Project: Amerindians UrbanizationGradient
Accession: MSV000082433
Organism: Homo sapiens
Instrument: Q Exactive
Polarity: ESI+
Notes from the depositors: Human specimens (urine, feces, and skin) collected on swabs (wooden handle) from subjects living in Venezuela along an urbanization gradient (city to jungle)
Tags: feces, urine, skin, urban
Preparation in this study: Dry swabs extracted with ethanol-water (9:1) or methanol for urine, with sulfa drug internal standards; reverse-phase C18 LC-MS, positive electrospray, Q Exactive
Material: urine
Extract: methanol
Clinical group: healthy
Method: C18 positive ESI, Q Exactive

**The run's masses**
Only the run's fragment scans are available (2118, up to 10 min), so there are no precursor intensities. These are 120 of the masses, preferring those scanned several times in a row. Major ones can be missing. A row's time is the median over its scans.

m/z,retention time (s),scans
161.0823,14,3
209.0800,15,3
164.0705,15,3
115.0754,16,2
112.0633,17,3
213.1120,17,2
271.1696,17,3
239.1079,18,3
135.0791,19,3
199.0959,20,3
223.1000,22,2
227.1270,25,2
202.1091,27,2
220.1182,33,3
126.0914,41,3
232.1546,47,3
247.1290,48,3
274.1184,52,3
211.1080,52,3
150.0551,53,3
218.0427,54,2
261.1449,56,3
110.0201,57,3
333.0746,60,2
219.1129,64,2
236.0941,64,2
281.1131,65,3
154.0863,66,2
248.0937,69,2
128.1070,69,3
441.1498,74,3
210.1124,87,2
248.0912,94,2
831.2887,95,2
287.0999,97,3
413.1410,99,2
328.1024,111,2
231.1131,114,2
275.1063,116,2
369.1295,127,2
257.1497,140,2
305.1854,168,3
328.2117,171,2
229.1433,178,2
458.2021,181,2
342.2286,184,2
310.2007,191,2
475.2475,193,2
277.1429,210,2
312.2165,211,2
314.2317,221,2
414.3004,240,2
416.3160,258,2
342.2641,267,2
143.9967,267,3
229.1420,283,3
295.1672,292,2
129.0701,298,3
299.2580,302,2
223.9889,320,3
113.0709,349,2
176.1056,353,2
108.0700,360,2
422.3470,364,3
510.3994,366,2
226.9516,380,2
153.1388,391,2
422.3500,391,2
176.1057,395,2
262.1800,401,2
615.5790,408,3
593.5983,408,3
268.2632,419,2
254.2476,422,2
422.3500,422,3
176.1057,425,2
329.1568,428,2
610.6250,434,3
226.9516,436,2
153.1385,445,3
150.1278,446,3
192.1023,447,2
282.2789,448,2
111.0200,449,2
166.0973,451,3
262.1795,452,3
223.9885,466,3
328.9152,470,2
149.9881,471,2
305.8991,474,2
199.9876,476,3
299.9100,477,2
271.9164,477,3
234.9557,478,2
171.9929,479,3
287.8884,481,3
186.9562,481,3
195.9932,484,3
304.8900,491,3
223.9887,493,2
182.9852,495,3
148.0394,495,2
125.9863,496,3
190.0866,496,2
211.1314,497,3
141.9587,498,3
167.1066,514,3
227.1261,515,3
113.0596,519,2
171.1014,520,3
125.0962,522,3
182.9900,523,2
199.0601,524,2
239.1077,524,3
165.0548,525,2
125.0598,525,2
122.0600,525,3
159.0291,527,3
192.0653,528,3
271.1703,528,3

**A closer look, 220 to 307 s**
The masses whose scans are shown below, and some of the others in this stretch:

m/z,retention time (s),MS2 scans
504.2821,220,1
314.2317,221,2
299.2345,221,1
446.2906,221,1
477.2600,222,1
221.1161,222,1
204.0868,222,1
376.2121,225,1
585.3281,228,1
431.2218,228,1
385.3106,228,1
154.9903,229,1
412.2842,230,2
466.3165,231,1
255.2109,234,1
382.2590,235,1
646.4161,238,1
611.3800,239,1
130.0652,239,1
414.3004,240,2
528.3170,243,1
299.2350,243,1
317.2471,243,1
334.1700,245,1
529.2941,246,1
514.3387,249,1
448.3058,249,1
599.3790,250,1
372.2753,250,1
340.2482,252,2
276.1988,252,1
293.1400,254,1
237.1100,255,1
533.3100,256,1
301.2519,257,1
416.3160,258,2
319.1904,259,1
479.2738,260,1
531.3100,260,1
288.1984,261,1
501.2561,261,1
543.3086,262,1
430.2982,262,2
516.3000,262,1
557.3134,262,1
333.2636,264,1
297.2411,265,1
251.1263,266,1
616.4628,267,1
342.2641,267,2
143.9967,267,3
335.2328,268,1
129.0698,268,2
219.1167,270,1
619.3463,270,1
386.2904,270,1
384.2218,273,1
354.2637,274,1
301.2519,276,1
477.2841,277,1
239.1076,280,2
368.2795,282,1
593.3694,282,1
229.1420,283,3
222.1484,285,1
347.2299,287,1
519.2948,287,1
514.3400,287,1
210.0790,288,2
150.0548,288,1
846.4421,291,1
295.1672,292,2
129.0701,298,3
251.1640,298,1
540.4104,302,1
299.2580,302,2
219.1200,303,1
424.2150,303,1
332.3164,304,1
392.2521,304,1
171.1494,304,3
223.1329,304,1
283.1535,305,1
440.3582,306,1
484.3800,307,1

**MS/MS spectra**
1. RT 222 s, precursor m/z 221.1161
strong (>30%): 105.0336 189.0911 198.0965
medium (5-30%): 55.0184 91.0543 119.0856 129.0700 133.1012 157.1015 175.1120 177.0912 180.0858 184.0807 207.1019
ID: The ion is C13H17O3+. This scan alone may not settle the call.
Assigned peaks: 55.0184 C3H3O+; 91.0543 C7H7+; 105.0336 C7H5O+; 119.0856 C9H11+; 129.0700 C10H9+; 133.1012 C10H13+; 157.1015 C12H13+; 175.1120 C12H15O+; 177.0912 C11H13O2+; 189.0911 C12H13O2+; 207.1019 C12H15O3+

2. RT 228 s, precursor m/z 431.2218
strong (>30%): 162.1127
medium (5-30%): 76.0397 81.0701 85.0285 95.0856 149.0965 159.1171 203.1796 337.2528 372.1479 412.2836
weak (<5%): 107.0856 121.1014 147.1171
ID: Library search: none. Formula: undetermined. Fragments with one fitting formula: 162.1127 C7H16NO3+, 159.1171 C12H15+, 149.0965 C10H13O+, 95.0856 C7H11+, 85.0285 C4H5O2+, 81.0701 C6H9+, 76.0397 C2H6NO2+.

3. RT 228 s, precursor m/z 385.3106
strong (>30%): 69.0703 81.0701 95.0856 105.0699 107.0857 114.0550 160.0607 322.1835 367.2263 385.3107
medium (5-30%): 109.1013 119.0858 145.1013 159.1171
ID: Tentative composition C26H41O2+.
Assigned peaks: 69.0703 C5H9+; 81.0701 C6H9+; 95.0856 C7H11+; 105.0699 C8H9+; 107.0857 C8H11+; 109.1013 C8H13+; 119.0858 C9H11+; 145.1013 C11H13+; 159.1171 C12H15+; 385.3107 C26H41O2+ precursor

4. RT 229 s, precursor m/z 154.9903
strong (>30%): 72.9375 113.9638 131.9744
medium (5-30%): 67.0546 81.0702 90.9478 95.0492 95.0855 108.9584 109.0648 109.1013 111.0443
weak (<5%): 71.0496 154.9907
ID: Likely inorganic or metal-containing ion.

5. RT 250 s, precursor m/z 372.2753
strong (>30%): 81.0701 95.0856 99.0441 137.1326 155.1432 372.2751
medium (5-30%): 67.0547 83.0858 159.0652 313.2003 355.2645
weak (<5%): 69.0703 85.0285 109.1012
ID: The ion is C20H38NO5+.
Assigned peaks: 67.0547 C5H7+; 69.0703 C5H9+; 81.0701 C6H9+; 83.0858 C6H11+; 85.0285 C4H5O2+; 95.0856 C7H11+; 99.0441 C5H7O2+; 109.1012 C8H13+; 137.1326 C10H17+; 155.1432 C10H19O+; 159.0652 C7H11O4+; 313.2003 C17H29O5+; 372.2751 C20H38NO5+ precursor

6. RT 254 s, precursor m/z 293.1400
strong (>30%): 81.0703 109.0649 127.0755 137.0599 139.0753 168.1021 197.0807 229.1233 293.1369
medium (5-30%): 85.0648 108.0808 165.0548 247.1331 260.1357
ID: The ion is C16H21O5+.
Assigned peaks: 81.0703 C6H9+; 85.0648 C5H9O+; 109.0649 C7H9O+; 127.0755 C7H11O2+; 137.0599 C8H9O2+; 139.0753 C8H11O2+; 165.0548 C9H9O3+; 197.0807 C10H13O4+; 229.1233 C15H17O2+; 247.1331 C15H19O3+; 293.1369 C16H21O5+ precursor

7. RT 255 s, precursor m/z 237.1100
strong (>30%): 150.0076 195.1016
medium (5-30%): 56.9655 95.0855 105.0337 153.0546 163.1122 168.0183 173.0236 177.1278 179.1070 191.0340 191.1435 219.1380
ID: Tentative composition C11H18NaO4+. The call may need more than this one scan.

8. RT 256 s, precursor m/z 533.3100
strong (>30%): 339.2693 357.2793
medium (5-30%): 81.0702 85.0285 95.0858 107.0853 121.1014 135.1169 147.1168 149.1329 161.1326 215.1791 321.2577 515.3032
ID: The ion is C30H45O8+. Class: Steroids and steroid derivatives.
Assigned peaks: 81.0702 C6H9+; 85.0285 C4H5O2+; 95.0858 C7H11+; 107.0853 C8H11+; 121.1014 C9H13+; 135.1169 C10H15+; 147.1168 C11H15+; 149.1329 C11H17+; 161.1326 C12H17+; 215.1791 C16H23+; 321.2577 C24H33+; 339.2693 C24H35O+; 357.2793 C24H37O2+; 515.3032 C30H43O7+

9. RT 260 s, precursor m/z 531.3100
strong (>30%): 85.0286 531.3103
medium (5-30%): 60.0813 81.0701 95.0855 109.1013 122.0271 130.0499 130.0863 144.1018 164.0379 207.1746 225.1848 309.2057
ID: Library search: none. Ranked ion formulas (unconfirmed): C26H47N2O7S+, score 0.62. Under C26H47N2O7S+: assigned product ions: 309.2057 C18H29O4+, 225.1848 C14H25O2+, 207.1746 C14H23O+, 164.0379 C5H10NO3S+, 144.1018 C7H14NO2+, 130.0863 C6H12NO2+, 130.0499 C5H8NO3+, 122.0271 C3H8NO2S+, 109.1013 C8H13+, 95.0855 C7H11+, 85.0286 C4H5O2+, 81.0701 C6H9+, 60.0813 C3H10N+.

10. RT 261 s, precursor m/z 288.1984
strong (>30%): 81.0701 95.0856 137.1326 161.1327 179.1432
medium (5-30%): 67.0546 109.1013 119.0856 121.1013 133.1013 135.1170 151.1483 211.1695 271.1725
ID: Tentative composition C15H30NO2S+.
Assigned peaks: 67.0546 C5H7+; 81.0701 C6H9+; 95.0856 C7H11+; 109.1013 C8H13+; 119.0856 C9H11+; 121.1013 C9H13+; 133.1013 C10H13+; 135.1170 C10H15+; 137.1326 C10H17+; 151.1483 C11H19+; 161.1327 C12H17+; 179.1432 C12H19O+; 211.1695 C13H23O2+; 271.1725 C15H27O2S+

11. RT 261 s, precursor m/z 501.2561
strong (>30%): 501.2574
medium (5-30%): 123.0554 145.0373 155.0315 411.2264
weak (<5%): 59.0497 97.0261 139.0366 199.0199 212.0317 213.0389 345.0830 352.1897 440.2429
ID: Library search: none. Formula: undetermined. Fragments with one fitting formula: 123.0554 C6H7N2O+, 59.0497 C3H7O+.

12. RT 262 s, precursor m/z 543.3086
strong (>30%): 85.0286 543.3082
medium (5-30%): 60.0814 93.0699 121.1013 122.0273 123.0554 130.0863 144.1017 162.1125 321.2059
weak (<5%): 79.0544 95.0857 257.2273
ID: Tentative composition C30H48KO6+. Another ion of the same compound would help confirm this.
Assigned peaks: 79.0544 C6H7+; 85.0286 C4H5O2+; 93.0699 C7H9+; 95.0857 C7H11+; 121.1013 C9H13+; 257.2273 C19H29+; 321.2059 C19H29O4+; 543.3082 C30H48KO6+ precursor

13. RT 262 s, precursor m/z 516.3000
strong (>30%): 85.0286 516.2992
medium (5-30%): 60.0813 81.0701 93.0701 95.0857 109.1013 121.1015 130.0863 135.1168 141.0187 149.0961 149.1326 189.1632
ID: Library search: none. Ranked ion formulas (unconfirmed): C26H46NO7S+, score 0.31; C22H46NO12+, score 0.19; C26H48NO5P2+, score 0.17. Fragments with one fitting formula: 149.1326 C11H17+, 149.0961 C10H13O+, 141.0187 C6H5O4+, 135.1168 C10H15+, 130.0863 C6H12NO2+, 121.1015 C9H13+, 109.1013 C8H13+, 95.0857 C7H11+, 93.0701 C7H9+, 85.0286 C4H5O2+, 81.0701 C6H9+, 60.0813 C3H10N+. Often a marker: 85.0286 (the acylcarnitine marker); isomers are possible.

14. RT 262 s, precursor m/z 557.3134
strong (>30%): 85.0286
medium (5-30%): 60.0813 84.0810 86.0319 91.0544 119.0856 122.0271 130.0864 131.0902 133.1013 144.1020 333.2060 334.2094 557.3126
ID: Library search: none. Formula: undetermined. Fragments with one fitting formula: 144.1020 C7H14NO2+, 133.1013 C10H13+, 130.0864 C6H12NO2+, 119.0856 C9H11+, 91.0544 C7H7+, 85.0286 C4H5O2+, 84.0810 C5H10N+, 60.0813 C3H10N+. Often a marker: 85.0286 (the acylcarnitine marker); isomers are possible.

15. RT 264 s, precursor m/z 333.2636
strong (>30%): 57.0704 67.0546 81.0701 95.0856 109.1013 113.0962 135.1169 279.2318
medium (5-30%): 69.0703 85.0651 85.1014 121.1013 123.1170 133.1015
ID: Ion C18H37O5+, likely [M+H]+ of C18H36O5; structure open. Class: Fatty Acyls.
Assigned peaks: 57.0704 C4H9+; 67.0546 C5H7+; 69.0703 C5H9+; 81.0701 C6H9+; 85.0651 C5H9O+; 85.1014 C6H13+; 95.0856 C7H11+; 109.1013 C8H13+; 113.0962 C7H13O+; 121.1013 C9H13+; 123.1170 C9H15+; 133.1015 C10H13+; 135.1169 C10H15+; 279.2318 C18H31O2+
Chance of each structure for C18H36O5 [M+H]+: 9,11,12-trihydroxyoctadecanoic acid, CCCCCCC(O)C(O)CC(O)CCCCCCCC(=O)O 9%; 10,11,12-trihydroxyoctadecanoic acid, CCCCCCC(O)C(O)C(O)CCCCCCCCC(=O)O 6%; 9,10,12-trihydroxyoctadecanoic acid, CCCCCCC(O)CC(O)C(O)CCCCCCCC(=O)O 5%; not listed 80%

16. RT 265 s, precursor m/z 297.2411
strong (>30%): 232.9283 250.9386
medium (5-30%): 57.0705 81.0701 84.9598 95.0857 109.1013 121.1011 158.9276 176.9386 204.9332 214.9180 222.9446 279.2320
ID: Likely inorganic or metal-containing ion.

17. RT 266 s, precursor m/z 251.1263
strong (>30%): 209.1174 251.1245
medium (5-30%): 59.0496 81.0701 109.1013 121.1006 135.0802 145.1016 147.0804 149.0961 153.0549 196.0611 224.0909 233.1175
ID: Probably not a sample metabolite as such: magnesium adduct ion, MgC14H17N3+.

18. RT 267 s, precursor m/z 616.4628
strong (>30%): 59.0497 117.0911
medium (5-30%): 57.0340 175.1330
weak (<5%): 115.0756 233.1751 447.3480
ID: [M+NH4]+ of C30H62O11, probably PPG (10), CC(O)COC(C)COC(C)COC(C)COC(C)COC(C)COC(C)COC(C)COC(C)COC(C)CO. Class: Organooxygen compounds.
Assigned peaks: 57.0340 C3H5O+; 59.0497 C3H7O+; 117.0911 C6H13O2+; 175.1330 C9H19O3+; 233.1751 C12H25O4+
Chance of each structure for C30H62O11 [M+NH4]+: PPG (10), CC(O)COC(C)COC(C)COC(C)COC(C)COC(C)COC(C)COC(C)COC(C)COC(C)CO 81%; CC(O)COC(C)COC(C)COC(C)COC(C)COCC(C)OCC(C)OCC(C)OCC(C)OCC(C)O 6%; not listed 13%

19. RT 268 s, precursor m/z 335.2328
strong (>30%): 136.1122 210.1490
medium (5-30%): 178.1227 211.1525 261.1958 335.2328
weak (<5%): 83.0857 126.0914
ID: Formula C19H30N2O3 ([M+H]+), rings plus double bonds: 6. No structure assigned.
Assigned peaks: 126.0914 C7H12NO+; 136.1122 C9H14N+; 178.1227 C11H16NO+; 210.1490 C12H20NO2+; 261.1958 C16H25N2O+; 335.2328 C19H31N2O3+ precursor

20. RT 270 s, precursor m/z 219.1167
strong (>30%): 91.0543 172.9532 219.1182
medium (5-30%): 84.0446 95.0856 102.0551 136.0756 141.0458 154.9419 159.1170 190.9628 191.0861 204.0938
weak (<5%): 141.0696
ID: The ion is C17H15+. Another ion of the same compound would help confirm this.
Assigned peaks: 91.0543 C7H7+; 141.0696 C11H9+; 191.0861 C15H11+; 204.0938 C16H12+•; 219.1182 C17H15+ precursor

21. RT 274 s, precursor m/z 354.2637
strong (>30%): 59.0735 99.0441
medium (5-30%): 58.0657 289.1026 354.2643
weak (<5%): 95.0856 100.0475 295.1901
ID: Tentative composition C20H36NO4+.
Assigned peaks: 58.0657 C3H8N+; 99.0441 C5H7O2+; 354.2643 C20H36NO4+ precursor

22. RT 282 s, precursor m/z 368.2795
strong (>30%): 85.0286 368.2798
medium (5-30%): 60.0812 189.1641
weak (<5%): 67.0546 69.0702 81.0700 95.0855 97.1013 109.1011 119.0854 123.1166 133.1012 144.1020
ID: The ion is C21H38NO4+. Class: Fatty Acyls.
Assigned peaks: 60.0812 C3H10N+; 81.0700 C6H9+; 85.0286 C4H5O2+; 95.0855 C7H11+; 144.1020 C7H14NO2+; 189.1641 C14H21+; 368.2798 C21H38NO4+ precursor

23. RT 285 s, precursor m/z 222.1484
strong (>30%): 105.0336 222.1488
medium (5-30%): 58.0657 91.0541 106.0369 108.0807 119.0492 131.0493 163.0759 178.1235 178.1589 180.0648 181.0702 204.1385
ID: The ion is C13H20NO2+.
Assigned peaks: 58.0657 C3H8N+; 91.0541 C7H7+; 105.0336 C7H5O+; 108.0807 C7H10N+; 119.0492 C8H7O+; 163.0759 C10H11O2+; 178.1235 C11H16NO+; 178.1589 C12H20N+; 204.1385 C13H18NO+; 222.1488 C13H20NO2+ precursor

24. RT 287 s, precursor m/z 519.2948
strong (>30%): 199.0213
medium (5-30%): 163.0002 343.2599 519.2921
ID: Ion C27H44NaO8+, likely [M+Na]+ of C27H44O8; structure open. Another ion of the same compound would help confirm this.
Assigned peaks: 163.0002 C6H4NaO4+; 199.0213 C6H8NaO6+; 343.2599 C21H36NaO2+; 519.2921 C27H44NaO8+ precursor

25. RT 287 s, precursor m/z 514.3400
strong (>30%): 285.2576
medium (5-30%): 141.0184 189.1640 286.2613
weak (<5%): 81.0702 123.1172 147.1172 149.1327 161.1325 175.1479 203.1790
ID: Appears at about the same time as scan 24, and the two masses fit one molecule, C27H44O8, as [M+Na]+ there and [M+NH4]+ here. Tentatively Pregnanediol glucuronide, CC(O)C1CCC2C3CCC4CC(OC5OC(C(=O)O)C(O)C(O)C5O)CCC4(C)C3CCC12C or a related isomer (C27H44O8, [M+NH4]+). Class: Steroids and steroid derivatives.
Assigned peaks: 141.0184 C6H5O4+; 175.1479 C13H19+; 189.1640 C14H21+; 203.1790 C15H23+; 285.2576 C21H33+

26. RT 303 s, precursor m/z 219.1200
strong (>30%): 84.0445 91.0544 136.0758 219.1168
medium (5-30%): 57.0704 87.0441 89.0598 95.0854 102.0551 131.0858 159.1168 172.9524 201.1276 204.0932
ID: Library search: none. Formula: undetermined. Fragments with one fitting formula: 159.1168 C12H15+, 136.0758 C8H10NO+, 131.0858 C10H11+, 95.0854 C7H11+, 91.0544 C7H7+, 84.0445 C4H6NO+, 57.0704 C4H9+. Often a marker: 136.0758 (tyrosine immonium), 91.0544 (benzyl or tropylium), 84.0445 (glutamate or glutamine fragment); isomers are possible.

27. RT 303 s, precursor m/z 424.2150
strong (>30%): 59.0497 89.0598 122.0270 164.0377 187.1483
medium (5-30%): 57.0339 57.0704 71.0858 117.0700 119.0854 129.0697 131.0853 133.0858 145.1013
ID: Ion C22H34NO5S+, likely [M+H]+ of C22H33NO5S; structure open.
Assigned peaks: 57.0339 C3H5O+; 57.0704 C4H9+; 59.0497 C3H7O+; 71.0858 C5H11+; 117.0700 C9H9+; 119.0854 C9H11+; 122.0270 C3H8NO2S+; 129.0697 C10H9+; 131.0853 C10H11+; 145.1013 C11H13+; 164.0377 C5H10NO3S+; 187.1483 C14H19+

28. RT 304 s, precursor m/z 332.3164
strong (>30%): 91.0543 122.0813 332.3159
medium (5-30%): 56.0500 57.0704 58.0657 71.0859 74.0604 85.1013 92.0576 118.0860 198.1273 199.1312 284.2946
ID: Tentative composition C19H42NO3+.
Assigned peaks: 56.0500 C3H6N+; 57.0704 C4H9+; 58.0657 C3H8N+; 71.0859 C5H11+; 74.0604 C3H8NO+; 85.1013 C6H13+; 91.0543 C7H7+; 118.0860 C5H12NO2+; 122.0813 C4H12NO3+; 284.2946 C18H38NO+; 332.3159 C19H42NO3+ precursor
Chance of each structure for C19H42NO3 [M]+: CCCCCCCCCCCCCCC[N+](O)(CCO)CCO (in silico) 12%; not listed 88%

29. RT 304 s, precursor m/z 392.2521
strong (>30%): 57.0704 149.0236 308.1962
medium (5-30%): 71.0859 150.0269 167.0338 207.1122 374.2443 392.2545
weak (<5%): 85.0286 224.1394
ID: Ion C21H34N3O4+, likely [M+H]+ of C21H33N3O4; structure open.
Assigned peaks: 57.0704 C4H9+; 71.0859 C5H11+; 85.0286 C4H5O2+; 149.0236 C8H5O3+; 167.0338 C8H7O4+; 207.1122 C11H15N2O2+; 308.1962 C16H26N3O3+; 374.2443 C21H32N3O3+; 392.2545 C21H34N3O4+ precursor
Chance of each structure for C21H33N3O4 [M+H]+: CC(C)(C)C(=O)Nc1cc(NC(=O)C(C)(C)C)c(O)c(NC(=O)C(C)(C)C)c1 (in silico) 19%; not listed 81%

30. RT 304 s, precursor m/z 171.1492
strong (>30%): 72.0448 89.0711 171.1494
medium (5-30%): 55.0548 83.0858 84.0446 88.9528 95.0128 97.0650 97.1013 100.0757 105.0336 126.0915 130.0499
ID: Tentatively 3-Cyclohexyl-1,1-dimethylurea, CN(C)C(=O)NC1CCCCC1 or a related isomer (C9H18N2O, [M+H]+).
Assigned peaks: 55.0548 C4H7+; 72.0448 C3H6NO+; 83.0858 C6H11+; 84.0446 C4H6NO+; 89.0711 C3H9N2O+; 97.0650 C6H9O+; 97.1013 C7H13+; 100.0757 C5H10NO+; 126.0915 C7H12NO+; 171.1494 C9H19N2O+ precursor
Chance of each structure for C9H18N2O [M+H]+: 3-Cyclohexyl-1,1-dimethylurea, CN(C)C(=O)NC1CCCCC1 43%; not listed 57%

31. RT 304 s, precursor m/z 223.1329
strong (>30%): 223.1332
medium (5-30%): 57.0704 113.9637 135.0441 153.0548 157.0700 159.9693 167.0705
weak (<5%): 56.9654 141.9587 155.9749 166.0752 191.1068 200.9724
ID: Tentative composition C13H19O3+.
Assigned peaks: 57.0704 C4H9+; 135.0441 C8H7O2+; 153.0548 C8H9O3+; 167.0705 C9H11O3+; 191.1068 C12H15O2+; 223.1332 C13H19O3+ precursor

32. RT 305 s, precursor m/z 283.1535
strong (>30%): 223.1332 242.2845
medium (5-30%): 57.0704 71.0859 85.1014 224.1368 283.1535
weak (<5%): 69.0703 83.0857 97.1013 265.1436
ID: Tentative composition C15H23O5+. The call may need more than this one scan.
Assigned peaks: 57.0704 C4H9+; 71.0859 C5H11+; 85.1014 C6H13+; 223.1332 C13H19O3+; 283.1535 C15H23O5+ precursor

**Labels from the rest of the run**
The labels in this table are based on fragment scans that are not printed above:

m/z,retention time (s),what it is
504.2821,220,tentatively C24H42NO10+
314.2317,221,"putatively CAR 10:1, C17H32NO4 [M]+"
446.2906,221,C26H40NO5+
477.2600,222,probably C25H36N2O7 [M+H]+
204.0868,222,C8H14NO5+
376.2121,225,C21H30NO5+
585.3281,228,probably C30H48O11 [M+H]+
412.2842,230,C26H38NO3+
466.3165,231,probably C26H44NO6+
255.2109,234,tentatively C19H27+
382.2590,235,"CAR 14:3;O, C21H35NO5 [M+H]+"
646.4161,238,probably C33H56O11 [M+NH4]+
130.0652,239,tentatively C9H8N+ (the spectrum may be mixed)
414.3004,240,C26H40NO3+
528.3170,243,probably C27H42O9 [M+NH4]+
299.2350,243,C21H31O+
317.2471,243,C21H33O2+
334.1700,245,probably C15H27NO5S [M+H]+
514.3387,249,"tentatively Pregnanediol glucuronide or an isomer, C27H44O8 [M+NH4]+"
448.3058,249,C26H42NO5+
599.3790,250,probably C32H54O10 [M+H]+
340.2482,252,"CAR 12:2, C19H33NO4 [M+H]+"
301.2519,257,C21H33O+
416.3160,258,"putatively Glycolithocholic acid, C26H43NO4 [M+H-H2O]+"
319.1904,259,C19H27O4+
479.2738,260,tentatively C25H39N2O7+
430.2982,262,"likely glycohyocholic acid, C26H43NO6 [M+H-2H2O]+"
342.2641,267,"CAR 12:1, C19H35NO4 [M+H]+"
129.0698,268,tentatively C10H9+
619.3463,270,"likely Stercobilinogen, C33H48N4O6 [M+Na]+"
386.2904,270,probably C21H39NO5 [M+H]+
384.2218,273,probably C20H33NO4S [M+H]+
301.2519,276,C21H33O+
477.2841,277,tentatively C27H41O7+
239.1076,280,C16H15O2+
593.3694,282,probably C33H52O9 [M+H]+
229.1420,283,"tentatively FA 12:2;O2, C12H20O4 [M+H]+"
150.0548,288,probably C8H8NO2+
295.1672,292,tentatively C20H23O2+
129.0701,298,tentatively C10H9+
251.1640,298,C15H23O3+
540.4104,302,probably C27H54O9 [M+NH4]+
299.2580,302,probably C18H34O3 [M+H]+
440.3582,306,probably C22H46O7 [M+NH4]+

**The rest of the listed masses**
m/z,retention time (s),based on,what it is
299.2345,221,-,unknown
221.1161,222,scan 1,probably C13H17O3+
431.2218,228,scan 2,unknown
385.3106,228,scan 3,tentatively C26H41O2+
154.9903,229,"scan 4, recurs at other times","probably an inorganic or metal-containing ion (perhaps background, or a peak's tail)"
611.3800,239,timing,probably [M+H-H2O]+ of the molecule that gives 646.4161 (C33H56O11)
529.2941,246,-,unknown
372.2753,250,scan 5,C20H38NO5+
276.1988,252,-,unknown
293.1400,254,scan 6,C16H21O5+
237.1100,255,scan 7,tentatively C11H18NaO4+
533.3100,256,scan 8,C30H45O8+
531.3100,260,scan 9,unknown
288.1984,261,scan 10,tentatively C15H30NO2S+
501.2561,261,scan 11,unknown
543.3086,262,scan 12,tentatively C30H48KO6+
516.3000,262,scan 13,unknown
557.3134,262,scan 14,unknown
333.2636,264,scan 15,probably C18H36O5 [M+H]+
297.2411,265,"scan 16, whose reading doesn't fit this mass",unknown
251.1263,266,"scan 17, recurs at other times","probably a magnesium adduct ion (perhaps background, or a peak's tail)"
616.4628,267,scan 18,"likely PPG (10), C30H62O11 [M+NH4]+, usually a lab contaminant"
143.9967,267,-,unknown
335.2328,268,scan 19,probably C19H30N2O3 [M+H]+
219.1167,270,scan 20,probably C17H15+
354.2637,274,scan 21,tentatively C20H36NO4+
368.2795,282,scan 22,C21H38NO4+
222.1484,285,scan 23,C13H20NO2+
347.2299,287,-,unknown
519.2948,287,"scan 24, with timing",probably [M+Na]+ of the molecule that gives 514.3400 (tentatively Pregnanediol glucuronide or an isomer)
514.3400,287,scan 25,"tentatively Pregnanediol glucuronide or an isomer, C27H44O8 [M+NH4]+"
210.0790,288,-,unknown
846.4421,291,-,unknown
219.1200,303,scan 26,unknown
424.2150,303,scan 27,probably C22H33NO5S [M+H]+
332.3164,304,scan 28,tentatively C19H42NO3+
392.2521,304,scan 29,probably C21H33N3O4 [M+H]+
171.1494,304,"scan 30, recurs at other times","tentatively 3-Cyclohexyl-1,1-dimethylurea or an isomer, C9H18N2O [M+H]+ (perhaps background, or a peak's tail)"
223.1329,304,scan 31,tentatively C13H19O3+
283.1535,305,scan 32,tentatively C15H23O5+
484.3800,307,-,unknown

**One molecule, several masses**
- At 238 s, 2 masses probably come from one molecule, C33H56O11: 646.4161 [M+NH4]+ and 611.3800 [M+H-H2O]+.
- At 287 s, 2 masses probably come from one molecule, tentatively Pregnanediol glucuronide or an isomer (C27H44O8): 514.3400 [M+NH4]+ and 519.2948 [M+Na]+.